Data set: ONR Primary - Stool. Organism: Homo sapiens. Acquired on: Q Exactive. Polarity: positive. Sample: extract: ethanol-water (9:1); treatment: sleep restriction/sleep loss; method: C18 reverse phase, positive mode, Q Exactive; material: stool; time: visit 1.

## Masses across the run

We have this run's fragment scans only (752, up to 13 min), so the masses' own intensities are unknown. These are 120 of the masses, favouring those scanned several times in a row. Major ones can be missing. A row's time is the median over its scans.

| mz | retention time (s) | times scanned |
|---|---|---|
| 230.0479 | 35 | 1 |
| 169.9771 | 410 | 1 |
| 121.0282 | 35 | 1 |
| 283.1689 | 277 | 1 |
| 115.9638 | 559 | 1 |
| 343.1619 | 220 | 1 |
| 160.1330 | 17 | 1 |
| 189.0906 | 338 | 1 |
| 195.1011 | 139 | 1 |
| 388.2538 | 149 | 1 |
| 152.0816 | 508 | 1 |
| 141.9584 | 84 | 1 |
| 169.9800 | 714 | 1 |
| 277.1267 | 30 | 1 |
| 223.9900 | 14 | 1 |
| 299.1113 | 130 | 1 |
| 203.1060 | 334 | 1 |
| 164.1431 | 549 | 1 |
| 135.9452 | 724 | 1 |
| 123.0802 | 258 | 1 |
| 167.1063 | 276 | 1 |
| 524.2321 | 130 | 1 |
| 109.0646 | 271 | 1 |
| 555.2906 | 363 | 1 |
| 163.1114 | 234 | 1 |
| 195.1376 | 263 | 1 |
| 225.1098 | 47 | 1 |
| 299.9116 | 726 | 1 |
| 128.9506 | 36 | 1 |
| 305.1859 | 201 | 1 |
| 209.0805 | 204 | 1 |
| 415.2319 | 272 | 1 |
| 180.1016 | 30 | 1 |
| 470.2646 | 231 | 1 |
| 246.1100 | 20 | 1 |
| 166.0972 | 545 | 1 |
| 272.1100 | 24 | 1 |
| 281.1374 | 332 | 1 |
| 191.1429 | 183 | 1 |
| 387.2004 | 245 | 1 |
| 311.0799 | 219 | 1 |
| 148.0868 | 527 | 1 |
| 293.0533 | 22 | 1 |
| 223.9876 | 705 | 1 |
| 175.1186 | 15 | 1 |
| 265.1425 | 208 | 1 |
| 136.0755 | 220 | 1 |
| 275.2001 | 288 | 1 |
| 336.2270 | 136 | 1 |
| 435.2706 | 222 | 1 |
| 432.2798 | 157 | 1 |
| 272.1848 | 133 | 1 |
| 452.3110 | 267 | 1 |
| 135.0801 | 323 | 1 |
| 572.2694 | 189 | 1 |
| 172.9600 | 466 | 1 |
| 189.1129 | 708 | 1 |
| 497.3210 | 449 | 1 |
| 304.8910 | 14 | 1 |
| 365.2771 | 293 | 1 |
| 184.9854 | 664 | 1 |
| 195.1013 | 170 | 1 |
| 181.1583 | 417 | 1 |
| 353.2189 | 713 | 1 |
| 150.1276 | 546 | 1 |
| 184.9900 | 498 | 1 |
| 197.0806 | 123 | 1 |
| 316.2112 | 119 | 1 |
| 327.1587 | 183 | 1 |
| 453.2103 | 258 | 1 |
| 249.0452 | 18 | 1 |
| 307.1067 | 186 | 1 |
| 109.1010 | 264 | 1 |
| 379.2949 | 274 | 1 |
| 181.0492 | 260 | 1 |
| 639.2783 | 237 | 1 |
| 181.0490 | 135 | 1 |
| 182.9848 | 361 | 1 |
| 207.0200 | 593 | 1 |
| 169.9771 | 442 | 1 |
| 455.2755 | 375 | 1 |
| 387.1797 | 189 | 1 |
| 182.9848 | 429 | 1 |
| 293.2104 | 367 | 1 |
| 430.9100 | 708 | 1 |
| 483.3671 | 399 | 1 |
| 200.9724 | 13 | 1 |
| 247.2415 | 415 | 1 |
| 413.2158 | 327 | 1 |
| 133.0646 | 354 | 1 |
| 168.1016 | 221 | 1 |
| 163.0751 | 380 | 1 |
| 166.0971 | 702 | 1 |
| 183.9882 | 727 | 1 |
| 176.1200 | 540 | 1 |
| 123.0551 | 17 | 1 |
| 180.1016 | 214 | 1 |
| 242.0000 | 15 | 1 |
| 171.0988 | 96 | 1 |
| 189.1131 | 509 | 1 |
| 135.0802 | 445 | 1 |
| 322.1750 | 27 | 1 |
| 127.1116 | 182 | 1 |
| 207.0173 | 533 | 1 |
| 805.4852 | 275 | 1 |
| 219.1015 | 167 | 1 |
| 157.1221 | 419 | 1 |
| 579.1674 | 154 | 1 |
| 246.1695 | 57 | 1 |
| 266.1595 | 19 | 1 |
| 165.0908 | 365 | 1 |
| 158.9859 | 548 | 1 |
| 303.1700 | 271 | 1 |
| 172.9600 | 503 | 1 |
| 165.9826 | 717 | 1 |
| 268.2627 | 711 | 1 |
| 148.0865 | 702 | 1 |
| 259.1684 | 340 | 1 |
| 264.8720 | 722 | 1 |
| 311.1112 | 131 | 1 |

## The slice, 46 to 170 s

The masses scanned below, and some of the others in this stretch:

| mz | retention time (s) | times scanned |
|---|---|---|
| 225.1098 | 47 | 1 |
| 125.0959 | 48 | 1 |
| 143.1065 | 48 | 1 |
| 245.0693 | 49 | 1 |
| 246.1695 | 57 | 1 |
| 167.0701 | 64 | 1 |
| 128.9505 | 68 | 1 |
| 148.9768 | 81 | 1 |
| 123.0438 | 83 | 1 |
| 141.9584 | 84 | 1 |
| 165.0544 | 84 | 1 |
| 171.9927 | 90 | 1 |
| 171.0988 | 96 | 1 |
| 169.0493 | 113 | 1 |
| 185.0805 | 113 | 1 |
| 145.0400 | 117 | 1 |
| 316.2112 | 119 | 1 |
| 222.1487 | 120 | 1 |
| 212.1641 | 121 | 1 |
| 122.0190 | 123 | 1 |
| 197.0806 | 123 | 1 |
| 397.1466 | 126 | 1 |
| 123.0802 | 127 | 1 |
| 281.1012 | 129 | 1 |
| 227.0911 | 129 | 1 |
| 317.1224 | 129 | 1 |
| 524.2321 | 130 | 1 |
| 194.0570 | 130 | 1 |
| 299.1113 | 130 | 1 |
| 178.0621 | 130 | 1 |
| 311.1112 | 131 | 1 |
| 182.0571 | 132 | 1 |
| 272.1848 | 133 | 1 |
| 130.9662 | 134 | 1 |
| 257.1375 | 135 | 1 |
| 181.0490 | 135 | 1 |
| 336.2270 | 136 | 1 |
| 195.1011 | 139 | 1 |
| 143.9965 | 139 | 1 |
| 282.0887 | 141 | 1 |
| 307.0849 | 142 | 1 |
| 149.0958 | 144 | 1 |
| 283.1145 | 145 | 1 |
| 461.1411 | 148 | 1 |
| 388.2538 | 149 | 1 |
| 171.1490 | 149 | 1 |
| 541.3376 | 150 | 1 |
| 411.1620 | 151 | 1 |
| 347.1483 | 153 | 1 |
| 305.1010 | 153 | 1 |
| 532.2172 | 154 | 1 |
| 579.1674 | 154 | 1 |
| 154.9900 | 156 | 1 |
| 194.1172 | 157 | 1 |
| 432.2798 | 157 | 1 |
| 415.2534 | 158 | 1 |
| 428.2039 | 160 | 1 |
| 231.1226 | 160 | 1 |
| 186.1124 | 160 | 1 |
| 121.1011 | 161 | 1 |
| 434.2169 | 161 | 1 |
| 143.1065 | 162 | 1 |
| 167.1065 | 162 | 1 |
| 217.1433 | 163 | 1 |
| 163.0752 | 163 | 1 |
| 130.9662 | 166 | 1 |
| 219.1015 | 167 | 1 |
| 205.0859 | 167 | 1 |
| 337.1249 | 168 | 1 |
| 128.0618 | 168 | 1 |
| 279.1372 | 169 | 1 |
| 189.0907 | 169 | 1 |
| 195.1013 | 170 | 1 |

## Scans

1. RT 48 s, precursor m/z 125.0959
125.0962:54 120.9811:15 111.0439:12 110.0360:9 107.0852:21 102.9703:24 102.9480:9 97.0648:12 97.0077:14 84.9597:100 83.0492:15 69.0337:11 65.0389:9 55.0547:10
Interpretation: Ion formula probably C8H13O+. Much of the strong signal is not assigned to this ion.

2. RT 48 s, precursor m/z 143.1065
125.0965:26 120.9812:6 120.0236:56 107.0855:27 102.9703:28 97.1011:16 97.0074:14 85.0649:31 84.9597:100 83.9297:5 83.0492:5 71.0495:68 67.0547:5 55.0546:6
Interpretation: Composition C8H15O2+; not identified further. Much of the strong signal is not assigned to this ion.

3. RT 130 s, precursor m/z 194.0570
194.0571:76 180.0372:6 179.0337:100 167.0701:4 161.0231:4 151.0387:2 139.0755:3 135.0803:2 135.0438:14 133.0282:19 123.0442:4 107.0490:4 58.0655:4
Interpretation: Likely calcium adduct ion: CaC4H14N2O4+.

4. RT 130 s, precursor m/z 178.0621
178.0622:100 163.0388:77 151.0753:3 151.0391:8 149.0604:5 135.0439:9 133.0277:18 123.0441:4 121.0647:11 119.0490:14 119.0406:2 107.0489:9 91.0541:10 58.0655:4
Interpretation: Likely calcium adduct ion: CaC4H14N2O3+.

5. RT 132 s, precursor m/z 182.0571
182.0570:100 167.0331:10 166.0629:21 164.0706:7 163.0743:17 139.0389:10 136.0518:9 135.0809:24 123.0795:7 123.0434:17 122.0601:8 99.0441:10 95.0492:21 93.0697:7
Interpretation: Neutral losses: CH2O2 to 136.0518. By mass alone: 139.0389 C7H7O3+, 99.0441 C5H7O2+.

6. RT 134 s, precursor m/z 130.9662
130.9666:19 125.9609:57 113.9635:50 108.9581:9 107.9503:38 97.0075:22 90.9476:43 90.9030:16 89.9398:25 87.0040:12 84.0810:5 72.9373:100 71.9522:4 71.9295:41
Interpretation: Likely inorganic or metal-containing ion.

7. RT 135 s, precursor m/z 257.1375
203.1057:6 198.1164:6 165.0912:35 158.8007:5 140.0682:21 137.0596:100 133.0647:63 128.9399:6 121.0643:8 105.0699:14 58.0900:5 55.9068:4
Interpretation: [M+H]+ of C13H20O5; best candidate, uncertain: 2-[4-(3-Hydroxypropyl)-2-methoxyphenoxy]-1,3-propanediol, COc1cc(CCCO)ccc1OC(CO)CO.
Peaks: 203.1057 C13H15O2+ (3 H2O lost); 165.0912 C10H13O2+ (C3H8O3 lost); 137.0596 C8H9O2+ (C5H12O3 lost); 133.0647 C9H9O+; 121.0643 C8H9O+ (C5H12O4 lost); 105.0699 C8H9+ (C5H12O5 lost)
Ranked candidates for C13H20O5 [M+H]+: 62% 2-[4-(3-Hydroxypropyl)-2-methoxyphenoxy]-1,3-propanediol, COc1cc(CCCO)ccc1OC(CO)CO; 38% something else

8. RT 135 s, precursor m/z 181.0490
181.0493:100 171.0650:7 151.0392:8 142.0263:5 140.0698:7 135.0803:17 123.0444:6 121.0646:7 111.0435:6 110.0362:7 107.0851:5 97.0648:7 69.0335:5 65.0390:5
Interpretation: Likely formula C9H8O4 ([M+H]+, ion C9H9O4+).
Peaks: 181.0493 C9H9O4+ precursor; 151.0392 C8H7O3+ (CH2O lost); 142.0263 C6H6O4+•; 123.0444 C7H7O2+ (C2H2O2 lost); 111.0435 C6H7O2+ (C3H2O2 lost); 110.0362 C6H6O2+•; 97.0648 C6H9O+ (C3O3 lost); 69.0335 C4H5O+ (C5H4O3 lost); 65.0390 C5H5+ (C4H4O4 lost)
Ranked candidates for C9H8O4 [M+H]+: 14% 4-acetoxybenzoic acid, CC(=O)Oc1ccc(C(=O)O)cc1; 4% 4-ethyl-1,3-benzodioxole-5,6-dione, CCC1=C2OCOC2=CC(=O)C1=O; 4% 6-methoxy-1,3-benzodioxin-4-one, COc1ccc2c(c1)C(=O)OCO2; 78% something else

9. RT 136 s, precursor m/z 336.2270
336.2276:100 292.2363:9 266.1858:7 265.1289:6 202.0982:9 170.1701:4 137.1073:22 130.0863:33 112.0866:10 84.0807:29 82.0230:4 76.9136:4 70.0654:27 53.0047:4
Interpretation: Ion formula probably C18H30N3O3+. This scan alone may not settle the call.
Peaks: 336.2276 C18H30N3O3+ precursor; 266.1858 C14H24N3O2+ (C4H6O lost); 202.0982 C13H14O2+•; 137.1073 C8H13N2+ (C10H17NO3 lost); 130.0863 C6H12NO2+; 112.0866 C5H10N3+; 84.0807 C5H10N+; 70.0654 C4H8N+

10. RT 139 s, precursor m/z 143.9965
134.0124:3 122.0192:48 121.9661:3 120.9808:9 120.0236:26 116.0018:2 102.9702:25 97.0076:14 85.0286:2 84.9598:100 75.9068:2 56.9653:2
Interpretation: Likely inorganic or metal-containing ion. This scan alone may not settle the call.

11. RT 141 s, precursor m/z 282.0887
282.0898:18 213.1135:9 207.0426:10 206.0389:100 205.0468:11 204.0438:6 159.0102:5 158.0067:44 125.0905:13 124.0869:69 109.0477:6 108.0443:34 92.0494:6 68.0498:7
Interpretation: By mass alone: 124.0869 C6H10N3+, 108.0443 C6H6NO+, 92.0494 C6H6N+, 68.0498 C4H6N+.

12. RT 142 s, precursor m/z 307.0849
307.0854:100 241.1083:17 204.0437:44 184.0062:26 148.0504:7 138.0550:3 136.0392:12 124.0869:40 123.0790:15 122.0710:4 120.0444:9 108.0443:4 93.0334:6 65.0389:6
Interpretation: Likely Cc1cc(C)nc(NS(=O)(=O)c2ccc(NC=O)cc2)n1 (C13H14N4O3S, [M+H]+). Class: Benzene and substituted derivatives.
Peaks: 307.0854 C13H15N4O3S+ precursor; 241.1083 C13H13N4O+ (H2O2S lost); 204.0437 C6H10N3O3S+ (C7H5N lost); 184.0062 C7H6NO3S+ (piece *S(=O)(=O)c1ccc(NC=O)cc1); 148.0504 C7H6N3O+ (C6H9NO2S lost); 138.0550 C7H8NO2+ (C6H7N3OS lost); 136.0392 C7H6NO2+ (C6H9N3OS lost); 124.0869 C6H10N3+ (piece *Nc1nc(C)cc(C)n1); 123.0790 C6H9N3+•; 122.0710 C6H8N3+ (piece *Nc1nc(C)cc(C)n1); 120.0444 C7H6NO+ (piece *c1ccc(NC=O)cc1); 108.0443 C6H6NO+ (C7H9N3O2S lost); 93.0334 C6H5O+; 65.0389 C5H5+
Ranked candidates for C13H14N4O3S [M+H]+: 73% Cc1cc(C)nc(NS(=O)(=O)c2ccc(NC=O)cc2)n1; 27% something else

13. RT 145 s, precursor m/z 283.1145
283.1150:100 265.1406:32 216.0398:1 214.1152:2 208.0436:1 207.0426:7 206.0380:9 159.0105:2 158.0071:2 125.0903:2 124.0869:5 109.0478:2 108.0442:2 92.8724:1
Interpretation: Ion formula probably C12H20NaO6+. This scan alone may not settle the call.

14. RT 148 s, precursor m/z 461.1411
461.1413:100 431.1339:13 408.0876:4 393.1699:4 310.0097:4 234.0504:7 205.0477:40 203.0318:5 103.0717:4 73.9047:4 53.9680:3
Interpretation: Likely formula C21H26O10 ([M+Na]+, ion C21H26NaO10+). This scan alone may not settle the call.
Peaks: 461.1413 C21H26NaO10+ precursor; 234.0504 C10H11NaO5+•; 205.0477 C9H10NaO4+; 203.0318 C9H8NaO4+

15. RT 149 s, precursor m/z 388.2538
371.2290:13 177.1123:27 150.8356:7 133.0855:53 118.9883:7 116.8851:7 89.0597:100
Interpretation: Likely Octaethylene glycol, OCCOCCOCCOCCOCCOCCOCCOCCO (C16H34O9, [M+NH4]+). Class: Organooxygen compounds.
Peaks: 177.1123 C8H17O4+ (piece *CCOCCOCCOCCO); 133.0855 C6H13O3+ (piece *CCOCCOCCO); 89.0597 C4H9O2+ (piece *CCOCCO)
Ranked candidates for C16H34O9 [M+NH4]+: 89% Octaethylene glycol, OCCOCCOCCOCCOCCOCCOCCOCCO; 11% something else

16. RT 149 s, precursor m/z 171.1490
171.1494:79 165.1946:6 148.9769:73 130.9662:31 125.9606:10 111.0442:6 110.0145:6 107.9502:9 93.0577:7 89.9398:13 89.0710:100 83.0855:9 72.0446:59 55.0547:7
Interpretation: [M+H]+ of C9H18N2O; best candidate, uncertain: 3-Cyclohexyl-1,1-dimethylurea, CN(C)C(=O)NC1CCCCC1.
Peaks: 171.1494 C9H19N2O+ precursor; 89.0710 C3H9N2O+ (C6H10 lost); 83.0855 C6H11+ (C3H8N2O lost); 72.0446 C3H6NO+ (C6H13N lost); 55.0547 C4H7+ (C5H12N2O lost)
Ranked candidates for C9H18N2O [M+H]+: 59% 3-Cyclohexyl-1,1-dimethylurea, CN(C)C(=O)NC1CCCCC1; 41% something else

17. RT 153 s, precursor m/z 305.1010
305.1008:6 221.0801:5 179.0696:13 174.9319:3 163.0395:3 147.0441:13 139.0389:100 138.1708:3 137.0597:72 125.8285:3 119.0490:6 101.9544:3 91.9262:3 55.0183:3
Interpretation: [M+H]+ of C16H16O6; best candidate, uncertain: Symplocosidin, COc1cc(C2Oc3cc(O)cc(O)c3CC2O)ccc1O. Class: Flavonoids.
Peaks: 305.1008 C16H17O6+ precursor; 221.0801 C12H13O4+ (C4H4O2 lost); 179.0696 C10H11O3+ (C6H6O3 lost); 147.0441 C9H7O2+ (C7H10O4 lost); 139.0389 C7H7O3+ (C9H10O3 lost); 137.0597 C8H9O2+ (C8H8O4 lost); 119.0490 C8H7O+ (C8H10O5 lost)
Ranked candidates for C16H16O6 [M+H]+: 58% Symplocosidin, COc1cc(C2Oc3cc(O)cc(O)c3CC2O)ccc1O; 10% 4'-O-Methylcatechin, COc1ccc(C2Oc3cc(O)cc(O)c3CC2O)cc1O; 32% something else

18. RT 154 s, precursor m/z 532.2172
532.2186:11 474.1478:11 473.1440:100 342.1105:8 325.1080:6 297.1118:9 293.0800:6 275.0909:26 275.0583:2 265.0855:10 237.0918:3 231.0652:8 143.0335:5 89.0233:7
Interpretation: Neutral losses: C3H9N to 473.1440. Tentative formulas, best first: C27H34NO10+ 0.84. Under C27H34NO10+: fragments: 473.1440 C24H25O10+, 325.1080 C19H17O5+, 297.1118 C18H17O4+, 293.0800 C18H13O4+, 275.0909 C15H15O5+, 265.0855 C17H13O3+, 231.0652 C13H11O4+, 143.0335 C6H7O4+, 89.0233 C3H5O3+.

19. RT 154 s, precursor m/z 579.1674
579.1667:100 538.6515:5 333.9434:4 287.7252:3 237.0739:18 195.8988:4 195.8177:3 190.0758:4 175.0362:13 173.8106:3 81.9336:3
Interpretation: Likely formula C25H32O14 ([M+Na]+, ion C25H32NaO14+). Class: Tannins. This scan alone may not settle the call.
Peaks: 579.1667 C25H32NaO14+ precursor; 237.0739 C10H14NaO5+; 175.0362 C8H8NaO3+
Ranked candidates for C25H32O14 [M+Na]+: 14% COc1cc(C(O)C(O)CO)ccc1OC1OC(COC(=O)c2cc(OC)c(O)c(OC)c2)C(O)C(O)C1O (in silico); 3% COc1cc(C(=O)OCC2OC(Oc3c(OC)cc(C(O)CO)cc3OC)C(O)C(O)C2O)cc(OC)c1O (in silico); 83% something else

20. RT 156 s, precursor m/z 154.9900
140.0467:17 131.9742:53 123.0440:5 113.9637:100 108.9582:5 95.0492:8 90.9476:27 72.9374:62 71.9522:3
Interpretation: Likely inorganic or metal-containing ion.

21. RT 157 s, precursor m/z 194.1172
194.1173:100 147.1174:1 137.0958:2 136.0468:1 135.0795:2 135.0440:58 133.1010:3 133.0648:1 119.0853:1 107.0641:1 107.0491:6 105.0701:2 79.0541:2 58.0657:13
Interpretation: Likely formula C11H16NO2 ([M]+, ion C11H16NO2+).
Peaks: 194.1173 C11H16NO2+ precursor; 135.0440 C8H7O2+ (C3H9N lost); 133.1010 C10H13+ (CH3NO2 lost); 107.0491 C7H7O+ (C4H9NO lost); 58.0657 C3H8N+ (C8H8O2 lost)
Ranked candidates for C11H16NO2 [M]+: 52% (4-carboxyphenyl)methyl-trimethylazanium, C[N+](C)(C)Cc1ccc(C(=O)O)cc1; 6% (3-carboxyphenyl)methyl-trimethylazanium, C[N+](C)(C)Cc1cccc(C(=O)O)c1; 42% something else

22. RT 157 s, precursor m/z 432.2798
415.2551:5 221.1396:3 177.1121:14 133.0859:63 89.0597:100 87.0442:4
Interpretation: Likely Nonaethylene glycol, OCCOCCOCCOCCOCCOCCOCCOCCOCCO (C18H38O10, [M+NH4]+). Class: Organooxygen compounds.
Peaks: 177.1121 C8H17O4+ (piece *CCOCCOCCOCCO); 133.0859 C6H13O3+ (piece *CCOCCOCCO); 89.0597 C4H9O2+ (piece *CCOCCO); 87.0442 C4H7O2+
Ranked candidates for C18H38O10 [M+NH4]+: 88% Nonaethylene glycol, OCCOCCOCCOCCOCCOCCOCCOCCOCCO; 12% something else

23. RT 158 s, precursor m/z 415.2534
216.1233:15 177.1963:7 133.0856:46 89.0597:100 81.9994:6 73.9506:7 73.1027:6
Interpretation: Comes out with scan 22, and together they fit one molecule, C18H38O10, as [M+NH4]+ there and [M+H]+ here. Likely Nonaethylene glycol, OCCOCCOCCOCCOCCOCCOCCOCCOCCO (C18H38O10, [M+H]+).
Peaks: 133.0856 C6H13O3+ (piece *CCOCCOCCO); 89.0597 C4H9O2+ (piece *CCOCCO)
Ranked candidates for C18H38O10 [M+H]+: 71% Nonaethylene glycol, OCCOCCOCCOCCOCCOCCOCCOCCOCCO; 29% something else

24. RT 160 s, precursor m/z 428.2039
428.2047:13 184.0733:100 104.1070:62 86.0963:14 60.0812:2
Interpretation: Likely the lipid LPC 9:1;O2 (C17H34NO9P, [M+H]+).
Peaks: 428.2047 C17H35NO9P+ precursor; 184.0733 C5H15NO4P+; 104.1070 C5H14NO+; 86.0963 C5H12N+

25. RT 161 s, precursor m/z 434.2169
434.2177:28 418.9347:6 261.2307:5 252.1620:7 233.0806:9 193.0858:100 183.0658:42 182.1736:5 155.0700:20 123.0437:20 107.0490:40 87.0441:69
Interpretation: By mass alone: 155.0700 C8H11O3+, 123.0437 C7H7O2+, 107.0490 C7H7O+, 87.0441 C4H7O2+.

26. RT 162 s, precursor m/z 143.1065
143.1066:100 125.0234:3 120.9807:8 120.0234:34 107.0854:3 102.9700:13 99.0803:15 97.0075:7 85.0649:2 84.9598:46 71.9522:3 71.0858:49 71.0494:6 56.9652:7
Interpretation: Composition C8H15O2+; not identified further. This scan alone may not settle the call.

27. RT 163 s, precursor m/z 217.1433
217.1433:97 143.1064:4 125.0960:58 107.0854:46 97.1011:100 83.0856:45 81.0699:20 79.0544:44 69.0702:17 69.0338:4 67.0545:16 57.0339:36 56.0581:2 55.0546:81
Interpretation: A weak lead: MG 8:0;O, C11H22O5, [M+H-H2O]+.
Peaks: 217.1433 C11H21O4+ precursor; 143.1064 C8H15O2+ (C3H6O2 lost); 125.0960 C8H13O+ (C3H8O3 lost); 107.0854 C8H11+; 97.1011 C7H13+ (C4H8O4 lost); 83.0856 C6H11+ (C5H10O4 lost); 81.0699 C6H9+ (C5H12O4 lost); 79.0544 C6H7+; 69.0702 C5H9+ (C6H12O4 lost); 67.0545 C5H7+ (C6H14O4 lost); 57.0339 C3H5O+ (C8H16O3 lost); 55.0546 C4H7+ (C7H14O4 lost)

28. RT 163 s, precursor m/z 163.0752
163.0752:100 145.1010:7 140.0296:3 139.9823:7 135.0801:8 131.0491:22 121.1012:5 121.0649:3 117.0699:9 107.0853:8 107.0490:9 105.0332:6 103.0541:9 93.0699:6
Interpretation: Likely formula C10H10O2 ([M+H]+, ion C10H11O2+).
Peaks: 163.0752 C10H11O2+ precursor; 135.0801 C9H11O+ (CO lost); 131.0491 C9H7O+ (CH4O lost); 121.0649 C8H9O+ (C2H2O lost); 117.0699 C9H9+ (CH2O2 lost); 107.0853 C8H11+ (C2O2 lost); 107.0490 C7H7O+ (C3H4O lost); 105.0332 C7H5O+ (C3H6O lost); 103.0541 C8H7+ (C2H4O2 lost); 93.0699 C7H9+ (C3H2O2 lost)
Ranked candidates for C10H10O2 [M+H]+: 6% Methylcinnamate, COC(=O)C=Cc1ccccc1; 4% methyl cubane-1-carboxylate, COC(=O)C12C3C4C5C3C1C5C42; 90% something else

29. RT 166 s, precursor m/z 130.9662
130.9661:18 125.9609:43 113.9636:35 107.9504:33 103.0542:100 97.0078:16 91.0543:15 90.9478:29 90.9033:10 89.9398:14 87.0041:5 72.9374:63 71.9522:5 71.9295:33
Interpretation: Likely inorganic or metal-containing ion.

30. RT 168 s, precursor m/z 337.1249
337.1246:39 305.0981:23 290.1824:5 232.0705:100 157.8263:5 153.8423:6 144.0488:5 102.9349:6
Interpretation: Ion formula probably C15H22NaO7+. This scan alone may not settle the call.
Peaks: 337.1246 C15H22NaO7+ precursor; 232.0705 C11H13NaO4+•

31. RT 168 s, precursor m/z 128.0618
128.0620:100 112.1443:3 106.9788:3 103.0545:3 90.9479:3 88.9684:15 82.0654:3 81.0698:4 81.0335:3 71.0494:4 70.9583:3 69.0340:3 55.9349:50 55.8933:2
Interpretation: No annotation.

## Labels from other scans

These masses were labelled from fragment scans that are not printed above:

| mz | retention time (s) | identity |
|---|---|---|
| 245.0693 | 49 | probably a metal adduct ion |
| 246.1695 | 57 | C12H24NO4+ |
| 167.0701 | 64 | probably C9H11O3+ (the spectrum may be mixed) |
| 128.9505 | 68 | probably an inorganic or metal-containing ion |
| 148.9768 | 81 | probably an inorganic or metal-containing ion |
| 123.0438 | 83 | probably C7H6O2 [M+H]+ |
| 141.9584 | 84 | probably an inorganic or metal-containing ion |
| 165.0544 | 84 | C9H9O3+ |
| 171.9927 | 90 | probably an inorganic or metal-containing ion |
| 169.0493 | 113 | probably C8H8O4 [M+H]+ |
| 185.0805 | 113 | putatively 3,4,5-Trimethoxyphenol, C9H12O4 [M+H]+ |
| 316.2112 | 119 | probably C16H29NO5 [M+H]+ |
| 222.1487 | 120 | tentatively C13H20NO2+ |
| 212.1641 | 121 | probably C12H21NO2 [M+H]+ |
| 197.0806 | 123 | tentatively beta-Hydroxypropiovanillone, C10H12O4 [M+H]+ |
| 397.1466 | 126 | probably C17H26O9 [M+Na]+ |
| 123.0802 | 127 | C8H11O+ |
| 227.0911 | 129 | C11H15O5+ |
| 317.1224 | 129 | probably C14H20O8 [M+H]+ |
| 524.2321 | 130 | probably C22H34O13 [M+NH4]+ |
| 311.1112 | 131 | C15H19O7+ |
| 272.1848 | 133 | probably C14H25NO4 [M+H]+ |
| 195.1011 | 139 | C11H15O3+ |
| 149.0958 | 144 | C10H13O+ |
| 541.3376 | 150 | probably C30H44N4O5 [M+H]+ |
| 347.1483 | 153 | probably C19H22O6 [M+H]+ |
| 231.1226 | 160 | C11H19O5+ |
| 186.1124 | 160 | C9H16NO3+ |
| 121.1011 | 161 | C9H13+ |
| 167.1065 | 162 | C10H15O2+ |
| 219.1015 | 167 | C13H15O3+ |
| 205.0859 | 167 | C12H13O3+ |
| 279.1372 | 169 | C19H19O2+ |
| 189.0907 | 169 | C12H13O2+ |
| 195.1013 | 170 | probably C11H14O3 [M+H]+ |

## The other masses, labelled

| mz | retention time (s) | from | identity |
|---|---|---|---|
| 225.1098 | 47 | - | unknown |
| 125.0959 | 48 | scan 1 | tentatively C8H13O+ (the spectrum may be mixed) |
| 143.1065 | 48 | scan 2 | probably C8H15O2+ (the spectrum may be mixed) |
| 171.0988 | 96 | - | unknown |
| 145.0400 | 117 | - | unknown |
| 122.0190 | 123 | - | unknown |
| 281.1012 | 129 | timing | probably [M+H-2H2O]+ of the molecule that gives 317.1224 (C14H20O8) |
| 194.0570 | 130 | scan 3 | probably a calcium adduct ion |
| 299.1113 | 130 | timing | probably [M+H-H2O]+ of the molecule that gives 317.1224 (C14H20O8) |
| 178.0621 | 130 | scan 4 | probably a calcium adduct ion |
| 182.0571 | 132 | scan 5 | unknown |
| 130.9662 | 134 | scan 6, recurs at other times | probably an inorganic or metal-containing ion (perhaps background, or a peak's tail) |
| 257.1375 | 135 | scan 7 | tentatively 2-[4-(3-Hydroxypropyl)-2-methoxyphenoxy]-1,3-propanediol, C13H20O5 [M+H]+ |
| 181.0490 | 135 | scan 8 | probably C9H8O4 [M+H]+ |
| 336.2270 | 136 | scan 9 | tentatively C18H30N3O3+ |
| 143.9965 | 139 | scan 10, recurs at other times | probably an inorganic or metal-containing ion (perhaps background, or a peak's tail) |
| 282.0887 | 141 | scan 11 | unknown |
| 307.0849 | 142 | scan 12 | likely Cc1cc(C)nc(NS(=O)(=O)c2ccc(NC=O)cc2)n1, C13H14N4O3S [M+H]+ |
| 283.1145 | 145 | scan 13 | tentatively C12H20NaO6+ |
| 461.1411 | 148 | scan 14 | probably C21H26O10 [M+Na]+ |
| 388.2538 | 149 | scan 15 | likely Octaethylene glycol, C16H34O9 [M+NH4]+, usually a lab contaminant |
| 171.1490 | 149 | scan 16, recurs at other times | tentatively 3-Cyclohexyl-1,1-dimethylurea, C9H18N2O [M+H]+ (perhaps background, or a peak's tail) |
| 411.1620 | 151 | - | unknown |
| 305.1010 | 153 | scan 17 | tentatively Symplocosidin, C16H16O6 [M+H]+ |
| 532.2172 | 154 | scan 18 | unknown |
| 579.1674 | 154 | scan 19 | probably C25H32O14 [M+Na]+ |
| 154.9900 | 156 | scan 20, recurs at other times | probably an inorganic or metal-containing ion (perhaps background, or a peak's tail) |
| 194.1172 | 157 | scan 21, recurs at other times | probably C11H16NO2 [M]+ (perhaps background, or a peak's tail) |
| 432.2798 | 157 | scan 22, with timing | probably [M+NH4]+ of the molecule that gives 415.2534 (likely Nonaethylene glycol), usually a lab contaminant |
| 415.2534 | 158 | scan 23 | likely Nonaethylene glycol, C18H38O10 [M+H]+, usually a lab contaminant |
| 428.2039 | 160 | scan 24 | likely LPC 9:1;O2, C17H34NO9P [M+H]+ |
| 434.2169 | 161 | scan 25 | unknown |
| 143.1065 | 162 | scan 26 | probably C8H15O2+ |
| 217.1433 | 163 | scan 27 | tentatively MG 8:0;O, C11H22O5 [M+H-H2O]+ |
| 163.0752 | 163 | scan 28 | probably C10H10O2 [M+H]+ |
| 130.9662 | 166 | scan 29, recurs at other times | probably an inorganic or metal-containing ion (perhaps background, or a peak's tail) |
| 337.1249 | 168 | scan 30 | tentatively C15H22NaO7+ |
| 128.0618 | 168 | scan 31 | unknown |

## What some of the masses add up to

- At 129 s, 3 masses probably come from one molecule, C14H20O8: 317.1224 [M+H]+, 299.1113 [M+H-H2O]+ and 281.1012 [M+H-2H2O]+.
- At 158 s, 2 masses probably come from one molecule, likely Nonaethylene glycol (C18H38O10), usually a lab contaminant: 415.2534 [M+H]+ and 432.2798 [M+NH4]+.